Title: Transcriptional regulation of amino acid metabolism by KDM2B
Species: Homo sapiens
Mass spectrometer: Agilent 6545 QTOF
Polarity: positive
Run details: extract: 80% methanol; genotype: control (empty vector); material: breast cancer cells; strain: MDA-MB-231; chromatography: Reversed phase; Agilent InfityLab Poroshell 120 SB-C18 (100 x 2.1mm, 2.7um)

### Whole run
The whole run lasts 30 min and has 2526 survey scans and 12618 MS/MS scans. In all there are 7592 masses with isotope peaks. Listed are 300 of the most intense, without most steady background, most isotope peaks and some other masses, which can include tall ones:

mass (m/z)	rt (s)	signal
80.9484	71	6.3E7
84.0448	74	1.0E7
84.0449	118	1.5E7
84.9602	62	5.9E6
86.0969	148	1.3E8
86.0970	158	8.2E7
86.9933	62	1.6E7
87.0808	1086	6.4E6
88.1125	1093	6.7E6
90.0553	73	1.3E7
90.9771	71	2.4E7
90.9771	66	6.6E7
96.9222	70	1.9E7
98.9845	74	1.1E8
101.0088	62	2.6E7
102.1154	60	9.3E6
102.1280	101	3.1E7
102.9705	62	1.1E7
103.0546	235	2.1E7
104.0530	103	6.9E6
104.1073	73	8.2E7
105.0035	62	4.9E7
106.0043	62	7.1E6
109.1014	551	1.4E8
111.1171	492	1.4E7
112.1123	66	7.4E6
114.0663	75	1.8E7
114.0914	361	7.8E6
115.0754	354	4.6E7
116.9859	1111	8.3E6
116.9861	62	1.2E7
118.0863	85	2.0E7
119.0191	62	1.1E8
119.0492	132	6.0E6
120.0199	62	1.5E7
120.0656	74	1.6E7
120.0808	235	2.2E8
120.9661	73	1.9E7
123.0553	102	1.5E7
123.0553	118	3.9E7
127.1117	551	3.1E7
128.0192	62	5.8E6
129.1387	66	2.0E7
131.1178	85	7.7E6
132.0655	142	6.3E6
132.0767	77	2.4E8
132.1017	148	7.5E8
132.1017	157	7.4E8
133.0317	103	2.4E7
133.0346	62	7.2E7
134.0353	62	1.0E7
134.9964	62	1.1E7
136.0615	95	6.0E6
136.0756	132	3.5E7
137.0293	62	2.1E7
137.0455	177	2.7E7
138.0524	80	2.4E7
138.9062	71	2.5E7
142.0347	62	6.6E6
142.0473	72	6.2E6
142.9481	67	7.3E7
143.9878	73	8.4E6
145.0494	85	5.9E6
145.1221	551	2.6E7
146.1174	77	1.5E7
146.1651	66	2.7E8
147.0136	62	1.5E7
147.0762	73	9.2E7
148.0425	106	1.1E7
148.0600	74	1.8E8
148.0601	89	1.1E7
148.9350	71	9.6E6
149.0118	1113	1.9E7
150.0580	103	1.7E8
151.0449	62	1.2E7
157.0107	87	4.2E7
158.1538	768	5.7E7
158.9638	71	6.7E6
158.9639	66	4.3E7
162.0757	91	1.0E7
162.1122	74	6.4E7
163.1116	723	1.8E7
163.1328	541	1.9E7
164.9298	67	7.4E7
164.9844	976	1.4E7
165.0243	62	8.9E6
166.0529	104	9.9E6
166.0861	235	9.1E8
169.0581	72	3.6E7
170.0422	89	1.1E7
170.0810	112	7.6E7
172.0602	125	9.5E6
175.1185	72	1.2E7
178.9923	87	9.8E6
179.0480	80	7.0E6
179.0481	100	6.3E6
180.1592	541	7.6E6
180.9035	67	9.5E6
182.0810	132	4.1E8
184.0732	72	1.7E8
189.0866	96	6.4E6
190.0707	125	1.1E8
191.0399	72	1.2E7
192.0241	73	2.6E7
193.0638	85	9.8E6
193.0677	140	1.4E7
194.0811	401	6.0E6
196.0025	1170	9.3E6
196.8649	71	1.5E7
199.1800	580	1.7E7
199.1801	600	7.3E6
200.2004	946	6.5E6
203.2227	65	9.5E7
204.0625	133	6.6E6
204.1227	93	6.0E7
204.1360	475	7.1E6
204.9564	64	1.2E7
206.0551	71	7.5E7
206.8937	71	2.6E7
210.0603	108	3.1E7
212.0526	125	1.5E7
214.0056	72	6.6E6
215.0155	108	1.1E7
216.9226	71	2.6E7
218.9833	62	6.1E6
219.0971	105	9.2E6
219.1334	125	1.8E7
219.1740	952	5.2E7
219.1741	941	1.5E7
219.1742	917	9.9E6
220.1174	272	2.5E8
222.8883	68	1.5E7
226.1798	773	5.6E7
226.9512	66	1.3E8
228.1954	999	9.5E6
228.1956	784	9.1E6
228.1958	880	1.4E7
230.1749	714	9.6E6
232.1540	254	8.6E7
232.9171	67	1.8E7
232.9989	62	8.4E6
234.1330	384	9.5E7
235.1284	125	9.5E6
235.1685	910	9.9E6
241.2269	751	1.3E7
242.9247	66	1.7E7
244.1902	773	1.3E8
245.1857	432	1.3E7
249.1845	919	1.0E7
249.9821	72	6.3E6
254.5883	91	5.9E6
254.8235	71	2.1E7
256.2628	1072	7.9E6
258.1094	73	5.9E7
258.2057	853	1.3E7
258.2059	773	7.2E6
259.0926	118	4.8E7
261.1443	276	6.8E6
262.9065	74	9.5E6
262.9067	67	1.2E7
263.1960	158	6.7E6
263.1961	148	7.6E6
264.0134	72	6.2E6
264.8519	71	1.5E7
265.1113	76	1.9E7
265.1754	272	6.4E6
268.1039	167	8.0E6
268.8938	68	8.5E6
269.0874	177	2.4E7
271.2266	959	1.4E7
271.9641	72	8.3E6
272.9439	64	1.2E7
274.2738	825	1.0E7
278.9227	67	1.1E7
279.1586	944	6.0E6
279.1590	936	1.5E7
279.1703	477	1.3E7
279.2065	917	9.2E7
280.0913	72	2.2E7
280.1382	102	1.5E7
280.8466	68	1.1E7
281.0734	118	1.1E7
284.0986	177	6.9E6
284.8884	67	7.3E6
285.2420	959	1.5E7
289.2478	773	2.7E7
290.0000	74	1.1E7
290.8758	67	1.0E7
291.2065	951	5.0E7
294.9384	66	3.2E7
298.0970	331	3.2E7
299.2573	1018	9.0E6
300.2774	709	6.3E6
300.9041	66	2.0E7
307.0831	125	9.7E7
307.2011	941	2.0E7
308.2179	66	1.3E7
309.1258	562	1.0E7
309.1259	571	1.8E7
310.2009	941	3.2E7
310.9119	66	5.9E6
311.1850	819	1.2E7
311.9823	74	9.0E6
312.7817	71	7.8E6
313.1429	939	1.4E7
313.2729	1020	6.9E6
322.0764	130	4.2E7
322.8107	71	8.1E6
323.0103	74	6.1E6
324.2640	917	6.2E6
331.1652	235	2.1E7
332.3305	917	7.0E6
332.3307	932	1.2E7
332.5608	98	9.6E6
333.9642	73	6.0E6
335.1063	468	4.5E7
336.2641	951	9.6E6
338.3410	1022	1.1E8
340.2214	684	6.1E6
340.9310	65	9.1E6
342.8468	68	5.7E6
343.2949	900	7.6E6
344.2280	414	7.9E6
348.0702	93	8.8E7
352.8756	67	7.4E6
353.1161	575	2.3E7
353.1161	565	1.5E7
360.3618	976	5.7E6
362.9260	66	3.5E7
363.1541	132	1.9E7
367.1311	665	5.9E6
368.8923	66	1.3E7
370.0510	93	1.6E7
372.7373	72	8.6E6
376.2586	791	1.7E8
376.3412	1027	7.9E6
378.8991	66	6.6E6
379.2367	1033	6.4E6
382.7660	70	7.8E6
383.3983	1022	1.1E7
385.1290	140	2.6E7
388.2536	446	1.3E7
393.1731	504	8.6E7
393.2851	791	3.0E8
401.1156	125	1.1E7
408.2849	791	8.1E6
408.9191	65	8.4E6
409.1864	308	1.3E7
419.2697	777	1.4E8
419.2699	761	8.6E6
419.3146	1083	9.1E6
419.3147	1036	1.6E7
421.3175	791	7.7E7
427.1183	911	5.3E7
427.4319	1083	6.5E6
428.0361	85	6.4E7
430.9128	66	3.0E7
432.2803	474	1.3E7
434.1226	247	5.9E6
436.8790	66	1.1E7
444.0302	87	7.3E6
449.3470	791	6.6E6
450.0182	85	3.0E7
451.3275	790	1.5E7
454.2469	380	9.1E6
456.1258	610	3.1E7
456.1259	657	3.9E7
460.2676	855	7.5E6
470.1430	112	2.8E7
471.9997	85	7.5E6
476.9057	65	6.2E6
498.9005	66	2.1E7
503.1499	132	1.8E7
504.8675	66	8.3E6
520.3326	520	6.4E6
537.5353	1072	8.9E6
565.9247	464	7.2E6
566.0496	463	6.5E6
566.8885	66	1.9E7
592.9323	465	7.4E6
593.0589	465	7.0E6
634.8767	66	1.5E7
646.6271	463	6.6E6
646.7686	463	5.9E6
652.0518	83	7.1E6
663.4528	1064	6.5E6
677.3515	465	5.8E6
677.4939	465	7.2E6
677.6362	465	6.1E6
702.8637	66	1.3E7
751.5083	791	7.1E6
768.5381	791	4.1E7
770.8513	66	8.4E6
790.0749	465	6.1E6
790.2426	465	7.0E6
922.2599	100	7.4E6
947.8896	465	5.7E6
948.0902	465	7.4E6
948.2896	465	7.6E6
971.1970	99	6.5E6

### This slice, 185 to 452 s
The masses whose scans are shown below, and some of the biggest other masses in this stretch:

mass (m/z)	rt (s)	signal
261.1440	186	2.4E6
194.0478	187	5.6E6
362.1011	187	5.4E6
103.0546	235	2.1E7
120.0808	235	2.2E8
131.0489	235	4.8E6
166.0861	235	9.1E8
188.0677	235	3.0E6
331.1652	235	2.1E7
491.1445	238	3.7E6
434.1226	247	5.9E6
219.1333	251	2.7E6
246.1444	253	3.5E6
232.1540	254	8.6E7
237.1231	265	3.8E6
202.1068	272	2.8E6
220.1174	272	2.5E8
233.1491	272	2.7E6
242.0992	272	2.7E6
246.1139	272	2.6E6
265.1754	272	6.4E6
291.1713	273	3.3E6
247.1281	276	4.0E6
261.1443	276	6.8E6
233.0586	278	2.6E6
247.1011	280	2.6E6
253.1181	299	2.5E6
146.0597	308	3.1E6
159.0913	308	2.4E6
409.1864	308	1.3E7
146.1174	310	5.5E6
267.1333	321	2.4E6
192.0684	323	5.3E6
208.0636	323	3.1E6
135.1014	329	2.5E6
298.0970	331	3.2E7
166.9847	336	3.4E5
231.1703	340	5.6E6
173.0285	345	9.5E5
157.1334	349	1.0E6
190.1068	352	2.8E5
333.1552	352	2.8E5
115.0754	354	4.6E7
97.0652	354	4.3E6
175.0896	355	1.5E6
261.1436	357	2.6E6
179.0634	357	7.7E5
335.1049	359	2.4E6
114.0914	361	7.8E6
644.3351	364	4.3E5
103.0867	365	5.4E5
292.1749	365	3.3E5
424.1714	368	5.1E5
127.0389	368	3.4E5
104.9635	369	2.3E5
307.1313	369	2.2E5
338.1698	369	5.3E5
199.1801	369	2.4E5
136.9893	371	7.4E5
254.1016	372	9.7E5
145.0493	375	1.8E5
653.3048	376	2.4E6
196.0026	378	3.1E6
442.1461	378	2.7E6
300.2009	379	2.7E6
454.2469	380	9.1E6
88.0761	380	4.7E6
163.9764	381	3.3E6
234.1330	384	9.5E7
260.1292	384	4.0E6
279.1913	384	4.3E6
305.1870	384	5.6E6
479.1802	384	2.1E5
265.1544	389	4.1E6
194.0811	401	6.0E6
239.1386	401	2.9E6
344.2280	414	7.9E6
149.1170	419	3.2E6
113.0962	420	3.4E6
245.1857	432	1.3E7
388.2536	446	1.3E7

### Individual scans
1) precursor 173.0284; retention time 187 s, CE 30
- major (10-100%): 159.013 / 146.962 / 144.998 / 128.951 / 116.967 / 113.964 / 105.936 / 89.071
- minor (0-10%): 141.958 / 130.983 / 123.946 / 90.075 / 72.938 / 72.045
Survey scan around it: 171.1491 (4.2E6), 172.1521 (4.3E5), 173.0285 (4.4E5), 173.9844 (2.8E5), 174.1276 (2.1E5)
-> Likely inorganic or metal-containing ion.

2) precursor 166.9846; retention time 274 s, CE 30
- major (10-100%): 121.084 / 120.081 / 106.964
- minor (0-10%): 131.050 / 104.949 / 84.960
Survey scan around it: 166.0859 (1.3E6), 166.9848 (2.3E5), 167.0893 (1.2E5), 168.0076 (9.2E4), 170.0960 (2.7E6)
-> Likely inorganic or metal-containing ion.

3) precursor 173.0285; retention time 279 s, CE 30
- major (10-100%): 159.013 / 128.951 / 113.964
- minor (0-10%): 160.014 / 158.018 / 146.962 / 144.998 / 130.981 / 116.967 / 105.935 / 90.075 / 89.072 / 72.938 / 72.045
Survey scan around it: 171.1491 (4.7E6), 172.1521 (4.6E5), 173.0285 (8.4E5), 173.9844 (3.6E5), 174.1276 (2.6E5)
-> Likely inorganic or metal-containing ion.

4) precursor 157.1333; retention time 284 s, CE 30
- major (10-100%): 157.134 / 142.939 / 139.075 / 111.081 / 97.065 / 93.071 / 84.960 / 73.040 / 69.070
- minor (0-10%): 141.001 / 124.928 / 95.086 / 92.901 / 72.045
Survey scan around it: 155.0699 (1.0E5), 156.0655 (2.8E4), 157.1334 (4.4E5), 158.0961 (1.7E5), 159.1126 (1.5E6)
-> Ion C8H17N2O+, likely [M+H]+ of C8H16N2O; structure open.
Fragment ions: 69.070 C5H9+ loss of C3H8N2O; 72.045 C3H6NO+ loss of C5H11N; 73.040 C2H5N2O+ loss of C6H12; 93.071 C7H9+; 95.086 C7H11+ loss of CH6N2O; 97.065 C6H9O+ loss of C2H8N2; 111.081 C7H11O+ loss of CH6N2; 157.134 C8H17N2O+ (precursor)

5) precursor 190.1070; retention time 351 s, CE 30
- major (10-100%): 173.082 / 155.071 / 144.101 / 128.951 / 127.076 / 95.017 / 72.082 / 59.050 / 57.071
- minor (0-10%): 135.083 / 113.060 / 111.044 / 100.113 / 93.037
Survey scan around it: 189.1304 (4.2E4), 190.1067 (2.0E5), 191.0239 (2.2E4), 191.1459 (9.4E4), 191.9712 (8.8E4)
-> The ion is C8H16NO4+.
Fragment ions: 57.071 C4H9+; 59.050 C3H7O+; 72.082 C4H10N+; 100.113 C6H14N+ loss of C2H2O4; 111.044 C6H7O2+; 113.060 C6H9O2+ loss of C2H7NO2; 127.076 C7H11O2+ loss of CH5NO2; 155.071 C8H11O3+ loss of H2O + NH3; 173.082 C8H13O4+ loss of NH3

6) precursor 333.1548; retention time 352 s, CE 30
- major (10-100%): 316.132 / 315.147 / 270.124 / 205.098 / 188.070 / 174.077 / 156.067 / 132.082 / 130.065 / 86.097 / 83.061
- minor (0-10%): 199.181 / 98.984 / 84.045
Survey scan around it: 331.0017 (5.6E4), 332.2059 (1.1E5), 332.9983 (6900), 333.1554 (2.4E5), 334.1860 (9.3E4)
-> The ion is C16H21N4O4+.
Fragment ions: 83.061 C4H7N2+; 84.045 C4H6NO+; 86.097 C5H12N+; 130.065 C9H8N+; 132.082 C9H10N+; 156.067 C7H10NO3+; 174.077 C7H12NO4+; 188.070 C9H8N4O+•; 205.098 C11H13N2O2+

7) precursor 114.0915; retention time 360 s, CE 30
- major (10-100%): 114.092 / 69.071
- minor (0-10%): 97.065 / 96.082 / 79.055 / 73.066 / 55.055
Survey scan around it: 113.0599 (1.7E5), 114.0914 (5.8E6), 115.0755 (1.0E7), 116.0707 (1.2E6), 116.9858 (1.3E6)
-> Tentatively Caprolactam, OC1=NCCCCC1 (C6H11NO, [M+H]+).
Fragment ions: 55.055 C4H7+ loss of C2H5NO; 69.071 C5H9+ loss of CH3NO; 73.066 C4H9O+ loss of C2H3N; 79.055 C6H7+ loss of H2O + NH3; 96.082 C6H10N+ loss of H2O; 97.065 C6H9O+ loss of NH3; 114.092 C6H12NO+ (precursor)
Possible structures for C6H11NO [M+H]+ (probability): Caprolactam, OC1=NCCCCC1 0.70; Cyclohexanone oxime, ON=C1CCCCC1 0.07; other 0.23

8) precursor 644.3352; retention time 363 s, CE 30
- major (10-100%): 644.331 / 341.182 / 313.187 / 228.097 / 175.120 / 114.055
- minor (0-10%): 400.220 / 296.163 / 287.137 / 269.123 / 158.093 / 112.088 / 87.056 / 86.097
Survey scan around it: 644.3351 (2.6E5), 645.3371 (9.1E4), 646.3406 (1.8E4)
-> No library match. No confident formula. Low-mass fragments fit 158.093 C6H12N3O2+, 114.055 C5H8NO2+, 87.056 C3H7N2O+, 86.097 C5H12N+. Often a marker: 86.097 (leucine or isoleucine immonium); isomers are possible.

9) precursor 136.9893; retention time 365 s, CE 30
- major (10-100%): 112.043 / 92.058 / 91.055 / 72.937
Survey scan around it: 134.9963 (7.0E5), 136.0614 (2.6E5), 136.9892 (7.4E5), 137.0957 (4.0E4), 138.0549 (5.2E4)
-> Probably not a sample metabolite as such: iron adduct ion, FeC2H9O3+. A better scan would help confirm this.

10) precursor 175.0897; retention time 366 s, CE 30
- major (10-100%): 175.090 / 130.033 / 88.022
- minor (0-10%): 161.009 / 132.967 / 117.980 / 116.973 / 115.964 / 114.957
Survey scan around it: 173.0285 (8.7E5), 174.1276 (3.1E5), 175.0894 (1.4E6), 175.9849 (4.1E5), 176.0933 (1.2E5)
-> Ion C7H15N2OS+, likely [M+H]+ of C7H14N2OS; structure open.
Fragment ions: 88.022 C3H6NS+ loss of C4H9NO; 130.033 C5H8NOS+ loss of C2H7N; 175.090 C7H15N2OS+ (precursor)
Possible structures for C7H14N2OS [M+H]+ (probability): N,N-dimethylmorpholine-4-carbothioamide, CN(C)C(=S)N1CCOCC1 0.37; other 0.63

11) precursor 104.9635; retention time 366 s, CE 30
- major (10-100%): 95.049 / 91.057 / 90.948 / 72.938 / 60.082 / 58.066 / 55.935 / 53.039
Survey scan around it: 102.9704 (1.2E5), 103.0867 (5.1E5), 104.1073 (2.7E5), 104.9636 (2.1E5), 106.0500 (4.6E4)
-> Probably not a sample metabolite as such: iron adduct ion, FeCH5O2+.

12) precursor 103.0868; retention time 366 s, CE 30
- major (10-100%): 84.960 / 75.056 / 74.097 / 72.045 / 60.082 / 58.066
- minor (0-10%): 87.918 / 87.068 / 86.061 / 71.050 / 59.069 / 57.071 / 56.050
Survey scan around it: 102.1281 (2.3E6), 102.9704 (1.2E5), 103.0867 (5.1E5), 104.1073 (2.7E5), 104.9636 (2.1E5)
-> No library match. No confident formula. Neutral losses: C2H4 to 75.056, CH5N to 72.045, HNCO to 60.082, CH3NO to 58.066. Low-mass fragments fit 75.056 C2H7N2O+, 71.050 C4H7O+.

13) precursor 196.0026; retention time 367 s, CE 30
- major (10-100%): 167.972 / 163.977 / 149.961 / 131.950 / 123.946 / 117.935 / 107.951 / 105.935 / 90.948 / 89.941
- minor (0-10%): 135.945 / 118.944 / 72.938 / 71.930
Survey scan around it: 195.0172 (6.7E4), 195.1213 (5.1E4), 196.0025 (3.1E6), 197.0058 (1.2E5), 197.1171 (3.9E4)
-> Likely inorganic or metal-containing ion.

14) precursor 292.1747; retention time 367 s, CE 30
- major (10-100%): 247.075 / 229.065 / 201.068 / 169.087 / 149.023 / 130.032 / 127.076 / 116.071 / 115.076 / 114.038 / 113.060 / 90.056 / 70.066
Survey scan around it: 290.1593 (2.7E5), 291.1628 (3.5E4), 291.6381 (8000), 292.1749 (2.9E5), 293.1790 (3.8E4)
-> Best ion formula, uncertain: C13H26NO6+. A better scan would help confirm this.
Fragment ions: 113.060 C6H9O2+; 115.076 C6H11O2+; 127.076 C7H11O2+; 149.023 C8H5O3+

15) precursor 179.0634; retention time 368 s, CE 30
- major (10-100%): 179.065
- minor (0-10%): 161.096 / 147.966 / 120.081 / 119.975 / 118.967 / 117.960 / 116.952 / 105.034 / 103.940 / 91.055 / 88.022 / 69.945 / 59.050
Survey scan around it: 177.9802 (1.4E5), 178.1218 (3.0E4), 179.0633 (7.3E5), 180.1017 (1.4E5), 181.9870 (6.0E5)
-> Likely inorganic or metal-containing ion. A better scan would help confirm this.

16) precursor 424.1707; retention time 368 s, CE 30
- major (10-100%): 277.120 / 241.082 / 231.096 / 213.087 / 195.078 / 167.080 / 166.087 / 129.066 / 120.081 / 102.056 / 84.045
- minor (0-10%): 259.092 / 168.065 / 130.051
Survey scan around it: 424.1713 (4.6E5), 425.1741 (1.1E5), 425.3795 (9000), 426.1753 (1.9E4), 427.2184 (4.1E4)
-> Tentatively Glu-Glu-Phe, NC(CCC(=O)O)C(=O)NC(CCC(=O)O)C(=O)NC(Cc1ccccc1)C(=O)O or a related isomer (C19H25N3O8, [M+H]+). Class: Polypeptides.
Fragment ions: 84.045 C4H6NO+; 102.056 C4H8NO2+; 120.081 C8H10N+; 129.066 C5H9N2O2+; 166.087 C9H12NO2+; 168.065 C8H10NO3+; 195.078 C9H11N2O3+; 213.087 C9H13N2O4+; 241.082 C10H13N2O5+

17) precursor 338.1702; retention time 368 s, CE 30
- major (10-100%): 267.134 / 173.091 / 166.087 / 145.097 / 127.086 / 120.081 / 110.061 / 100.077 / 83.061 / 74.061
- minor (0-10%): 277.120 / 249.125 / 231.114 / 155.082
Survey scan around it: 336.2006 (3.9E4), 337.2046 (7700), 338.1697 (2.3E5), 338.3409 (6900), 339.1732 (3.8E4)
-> Tentatively Thr-Ala-Phe, CC(NC(=O)C(N)C(C)O)C(=O)NC(Cc1ccccc1)C(=O)O or a related isomer (C16H23N3O5, [M+H]+).
Fragment ions: 74.061 C3H8NO+; 83.061 C4H7N2+; 100.077 C5H10NO+; 110.061 C6H8NO+; 120.081 C8H10N+; 127.086 C6H11N2O+; 145.097 C6H13N2O2+; 155.082 C7H11N2O2+; 166.087 C9H12NO2+; 231.114 C13H15N2O2+; 249.125 C13H17N2O3+ loss of C3H7NO2; 267.134 C13H19N2O4+ loss of C3H5NO
Possible structures for C16H23N3O5 [M+H]+ (probability): Thr-Ala-Phe, CC(NC(=O)C(N)C(C)O)C(=O)NC(Cc1ccccc1)C(=O)O 0.27; Ala-Thr-Phe, CC(N)C(=O)NC(C(=O)NC(Cc1ccccc1)C(=O)O)C(C)O 0.05; other 0.68

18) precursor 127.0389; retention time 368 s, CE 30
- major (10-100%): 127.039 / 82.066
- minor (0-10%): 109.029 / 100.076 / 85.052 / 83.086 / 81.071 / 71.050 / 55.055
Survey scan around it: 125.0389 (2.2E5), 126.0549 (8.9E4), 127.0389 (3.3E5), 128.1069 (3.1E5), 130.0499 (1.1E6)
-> Best ion formula, uncertain: C6H7O3+.

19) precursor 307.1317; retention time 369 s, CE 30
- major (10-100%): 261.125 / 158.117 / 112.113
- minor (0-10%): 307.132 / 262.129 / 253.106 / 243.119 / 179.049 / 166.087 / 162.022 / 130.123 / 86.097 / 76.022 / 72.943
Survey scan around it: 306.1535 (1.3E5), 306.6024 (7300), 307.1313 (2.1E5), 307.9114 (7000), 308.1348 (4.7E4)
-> Ion C12H23N2O5S+, likely [M+H]+ of C12H22N2O5S; structure open.

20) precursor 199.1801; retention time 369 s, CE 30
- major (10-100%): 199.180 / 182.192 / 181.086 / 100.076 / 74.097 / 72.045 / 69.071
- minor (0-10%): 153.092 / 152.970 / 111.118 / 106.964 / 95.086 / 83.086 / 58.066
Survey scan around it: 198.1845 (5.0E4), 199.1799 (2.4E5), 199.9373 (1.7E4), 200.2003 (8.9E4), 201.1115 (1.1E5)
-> Ion C11H23N2O+, likely [M+H]+ of C11H22N2O; structure open. Class: Organic carbonic acids and derivatives.
Fragment ions: 58.066 C3H8N+; 69.071 C5H9+; 72.045 C3H6NO+; 74.097 C4H12N+; 83.086 C6H11+; 95.086 C7H11+; 100.076 C5H10NO+ loss of C6H13N; 111.118 C8H15+ loss of C3H8N2O; 199.180 C11H23N2O+ (precursor)
Possible structures for C11H22N2O [M+H]+ (probability): 3-cyclohexyl-1,1-diethylurea, CCN(CC)C(=O)NC1CCCCC1 0.42; 3-(cyclopentylmethyl)-1,1-diethylurea, CCN(CC)C(=O)NCC1CCCC1 0.06; other 0.52

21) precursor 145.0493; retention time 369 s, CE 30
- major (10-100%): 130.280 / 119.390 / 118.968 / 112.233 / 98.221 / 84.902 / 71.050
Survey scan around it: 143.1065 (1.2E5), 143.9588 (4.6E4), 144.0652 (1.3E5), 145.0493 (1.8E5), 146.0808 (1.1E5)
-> Best ion formula, uncertain: C6H9O4+. May be an in-source fragment. Much of the strong signal is not assigned to this ion.

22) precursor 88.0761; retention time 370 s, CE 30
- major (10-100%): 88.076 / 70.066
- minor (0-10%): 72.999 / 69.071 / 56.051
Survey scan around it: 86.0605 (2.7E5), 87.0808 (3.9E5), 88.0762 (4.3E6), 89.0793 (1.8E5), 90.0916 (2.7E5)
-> The ion is C4H10NO+.
Fragment ions: 70.066 C4H8N+ loss of H2O; 88.076 C4H10NO+ (precursor)
Possible structures (probability): Diethanolamine, OCCNCCO as [M+H-H2O]+ 0.28; 1,2-dimethylaziridin-2-ol, CN1CC1(C)O as [M+H]+ 0.05; 2-(1-Aziridinyl)ethanol, OCCN1CC1 as [M+H]+ 0.04; other 0.63

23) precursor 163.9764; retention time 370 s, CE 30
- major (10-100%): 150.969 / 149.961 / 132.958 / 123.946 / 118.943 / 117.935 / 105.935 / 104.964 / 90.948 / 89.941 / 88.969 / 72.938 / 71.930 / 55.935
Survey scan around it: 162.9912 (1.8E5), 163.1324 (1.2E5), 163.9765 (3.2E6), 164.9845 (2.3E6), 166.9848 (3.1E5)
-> Likely inorganic or metal-containing ion.

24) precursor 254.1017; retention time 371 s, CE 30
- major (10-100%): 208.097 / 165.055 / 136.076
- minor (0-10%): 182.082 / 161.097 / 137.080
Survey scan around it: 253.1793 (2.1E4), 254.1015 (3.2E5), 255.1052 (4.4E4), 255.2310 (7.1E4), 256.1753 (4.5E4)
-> [M+H]+ of C12H15NO5, probably N-Lactoyl-tyrosine (N-Lac-Tyr), CC(O)C(=O)NC(Cc1ccc(O)cc1)C(=O)O. Class: Carboxylic acids and derivatives.
Fragment ions: 136.076 C8H10NO+ tyrosine immonium; 161.097 C11H13O+ loss of CH3NO4; 165.055 C9H9O3+ (*C(Cc1ccc(O)cc1)C(=O)O); 182.082 C9H12NO3+ (*NC(Cc1ccc(O)cc1)C(=O)O); 208.097 C11H14NO3+ loss of CH2O2
Possible structures for C12H15NO5 [M+H]+ (probability): N-Lactoyl-tyrosine (N-Lac-Tyr), CC(O)C(=O)NC(Cc1ccc(O)cc1)C(=O)O 0.89; other 0.11

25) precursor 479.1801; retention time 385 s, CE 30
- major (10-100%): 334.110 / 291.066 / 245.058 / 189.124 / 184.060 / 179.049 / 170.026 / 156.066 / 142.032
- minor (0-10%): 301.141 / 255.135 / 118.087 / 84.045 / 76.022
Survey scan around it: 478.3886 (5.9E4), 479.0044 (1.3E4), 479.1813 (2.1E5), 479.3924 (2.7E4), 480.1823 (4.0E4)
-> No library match. No confident formula. Low-mass fragments fit 156.066 C7H10NO3+, 118.087 C5H12NO2+.

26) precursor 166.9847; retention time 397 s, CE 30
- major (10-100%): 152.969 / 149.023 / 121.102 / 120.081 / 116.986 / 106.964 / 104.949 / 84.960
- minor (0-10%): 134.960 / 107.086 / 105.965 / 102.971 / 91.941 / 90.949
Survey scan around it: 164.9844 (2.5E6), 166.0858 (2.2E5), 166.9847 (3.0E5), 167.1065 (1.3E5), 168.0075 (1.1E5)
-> Likely inorganic or metal-containing ion.

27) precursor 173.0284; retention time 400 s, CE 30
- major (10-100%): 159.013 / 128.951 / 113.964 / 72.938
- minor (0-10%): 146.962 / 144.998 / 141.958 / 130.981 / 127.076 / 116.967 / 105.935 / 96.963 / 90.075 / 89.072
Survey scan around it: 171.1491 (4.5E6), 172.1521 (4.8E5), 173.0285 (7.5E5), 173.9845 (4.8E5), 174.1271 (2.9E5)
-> Likely inorganic or metal-containing ion.

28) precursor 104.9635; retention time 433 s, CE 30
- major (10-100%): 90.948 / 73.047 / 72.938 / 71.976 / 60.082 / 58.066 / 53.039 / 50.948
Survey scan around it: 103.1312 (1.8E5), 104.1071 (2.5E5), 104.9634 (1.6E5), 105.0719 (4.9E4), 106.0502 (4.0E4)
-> Probably not a sample metabolite as such: iron adduct ion, FeCH5O2+.

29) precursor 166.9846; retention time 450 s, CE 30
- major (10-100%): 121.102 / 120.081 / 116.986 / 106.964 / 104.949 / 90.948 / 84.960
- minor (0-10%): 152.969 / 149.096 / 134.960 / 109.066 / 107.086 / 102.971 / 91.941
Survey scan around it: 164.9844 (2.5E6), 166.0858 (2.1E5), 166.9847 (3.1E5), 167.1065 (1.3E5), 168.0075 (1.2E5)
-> Likely inorganic or metal-containing ion.

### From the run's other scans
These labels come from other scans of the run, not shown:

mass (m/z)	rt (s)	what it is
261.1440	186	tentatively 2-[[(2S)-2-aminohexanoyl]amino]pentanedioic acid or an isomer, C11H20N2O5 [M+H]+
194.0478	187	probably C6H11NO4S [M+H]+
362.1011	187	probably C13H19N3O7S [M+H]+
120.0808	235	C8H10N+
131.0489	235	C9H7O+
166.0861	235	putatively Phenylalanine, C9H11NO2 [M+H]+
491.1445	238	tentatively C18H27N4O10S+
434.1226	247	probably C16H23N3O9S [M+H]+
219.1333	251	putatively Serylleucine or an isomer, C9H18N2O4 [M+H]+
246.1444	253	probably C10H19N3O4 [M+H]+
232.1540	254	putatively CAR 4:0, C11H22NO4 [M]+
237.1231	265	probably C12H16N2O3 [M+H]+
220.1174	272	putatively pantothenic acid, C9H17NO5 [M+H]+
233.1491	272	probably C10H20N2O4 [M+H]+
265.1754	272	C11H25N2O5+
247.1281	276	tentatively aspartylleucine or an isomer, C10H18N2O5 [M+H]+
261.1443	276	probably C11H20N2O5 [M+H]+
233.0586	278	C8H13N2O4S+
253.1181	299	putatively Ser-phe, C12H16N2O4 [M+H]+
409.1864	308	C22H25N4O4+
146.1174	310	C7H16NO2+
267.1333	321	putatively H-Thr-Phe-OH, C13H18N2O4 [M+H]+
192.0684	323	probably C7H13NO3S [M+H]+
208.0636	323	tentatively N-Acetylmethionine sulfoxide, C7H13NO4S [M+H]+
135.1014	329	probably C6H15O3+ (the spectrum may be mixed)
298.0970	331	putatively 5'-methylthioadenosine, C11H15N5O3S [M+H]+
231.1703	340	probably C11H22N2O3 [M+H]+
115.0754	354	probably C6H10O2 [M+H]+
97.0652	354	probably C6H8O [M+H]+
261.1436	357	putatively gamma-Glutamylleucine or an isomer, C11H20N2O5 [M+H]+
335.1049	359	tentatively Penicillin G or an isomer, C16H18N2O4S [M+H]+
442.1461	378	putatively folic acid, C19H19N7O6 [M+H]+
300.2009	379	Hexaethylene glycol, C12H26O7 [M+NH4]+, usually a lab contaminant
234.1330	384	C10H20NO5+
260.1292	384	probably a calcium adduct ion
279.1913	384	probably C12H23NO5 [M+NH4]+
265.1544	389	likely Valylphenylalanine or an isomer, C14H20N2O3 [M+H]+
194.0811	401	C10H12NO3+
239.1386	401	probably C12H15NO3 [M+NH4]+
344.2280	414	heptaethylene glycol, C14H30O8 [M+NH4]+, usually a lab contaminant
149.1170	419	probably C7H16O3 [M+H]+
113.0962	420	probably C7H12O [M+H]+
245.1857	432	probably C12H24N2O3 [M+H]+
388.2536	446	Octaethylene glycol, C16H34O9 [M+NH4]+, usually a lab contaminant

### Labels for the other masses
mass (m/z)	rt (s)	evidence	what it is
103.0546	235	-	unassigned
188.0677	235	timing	probably [M+Na]+ of the molecule that gives 166.0861 (putatively Phenylalanine)
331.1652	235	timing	probably [2M+H]+ of the molecule that gives 166.0861 (putatively Phenylalanine)
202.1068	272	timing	probably [M+H-H2O]+ of the molecule that gives 220.1174 (putatively pantothenic acid)
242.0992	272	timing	probably [M+Na]+ of the molecule that gives 220.1174 (putatively pantothenic acid)
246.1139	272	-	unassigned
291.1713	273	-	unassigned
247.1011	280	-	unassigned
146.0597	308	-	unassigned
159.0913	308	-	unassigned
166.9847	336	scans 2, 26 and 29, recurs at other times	probably an inorganic or metal-containing ion (perhaps background, or a peak's tail)
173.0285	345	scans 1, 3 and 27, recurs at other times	probably an inorganic or metal-containing ion (perhaps background, or a peak's tail)
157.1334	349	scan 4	probably C8H16N2O [M+H]+
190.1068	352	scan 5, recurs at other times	C8H16NO4+ (perhaps background, or a peak's tail)
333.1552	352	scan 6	C16H21N4O4+
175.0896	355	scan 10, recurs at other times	probably C7H14N2OS [M+H]+ (perhaps background, or a peak's tail)
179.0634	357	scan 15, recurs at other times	probably an inorganic or metal-containing ion (perhaps background, or a peak's tail)
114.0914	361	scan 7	tentatively Caprolactam, C6H11NO [M+H]+, usually a lab contaminant
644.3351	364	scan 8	unassigned
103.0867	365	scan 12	unassigned
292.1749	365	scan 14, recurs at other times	tentatively C13H26NO6+ (perhaps background, or a peak's tail)
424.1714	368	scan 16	tentatively Glu-Glu-Phe or an isomer, C19H25N3O8 [M+H]+
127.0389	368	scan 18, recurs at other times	tentatively C6H7O3+ (perhaps background, or a peak's tail)
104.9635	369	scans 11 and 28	probably an iron adduct ion
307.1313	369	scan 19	probably C12H22N2O5S [M+H]+
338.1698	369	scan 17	tentatively Thr-Ala-Phe or an isomer, C16H23N3O5 [M+H]+
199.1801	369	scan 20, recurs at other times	probably C11H22N2O [M+H]+ (perhaps background, or a peak's tail)
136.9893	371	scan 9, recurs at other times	probably an iron adduct ion (perhaps background, or a peak's tail)
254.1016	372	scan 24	likely N-Lactoyl-tyrosine (N-Lac-Tyr), C12H15NO5 [M+H]+
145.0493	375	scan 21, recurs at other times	tentatively C6H9O4+ (the spectrum may be mixed) (perhaps background, or a peak's tail)
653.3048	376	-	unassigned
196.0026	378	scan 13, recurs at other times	probably an inorganic or metal-containing ion (perhaps background, or a peak's tail)
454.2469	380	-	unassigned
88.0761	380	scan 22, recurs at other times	C4H10NO+ (perhaps background, or a peak's tail)
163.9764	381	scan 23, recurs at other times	probably an inorganic or metal-containing ion (perhaps background, or a peak's tail)
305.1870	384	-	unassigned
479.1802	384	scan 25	unassigned

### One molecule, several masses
- At 235 s, 3 masses probably come from one molecule, putatively Phenylalanine (C9H11NO2): 166.0861 [M+H]+, 188.0677 [M+Na]+ and 331.1652 [2M+H]+.
- At 272 s, 3 masses probably come from one molecule, putatively pantothenic acid (C9H17NO5): 220.1174 [M+H]+, 242.0992 [M+Na]+ and 202.1068 [M+H-H2O]+.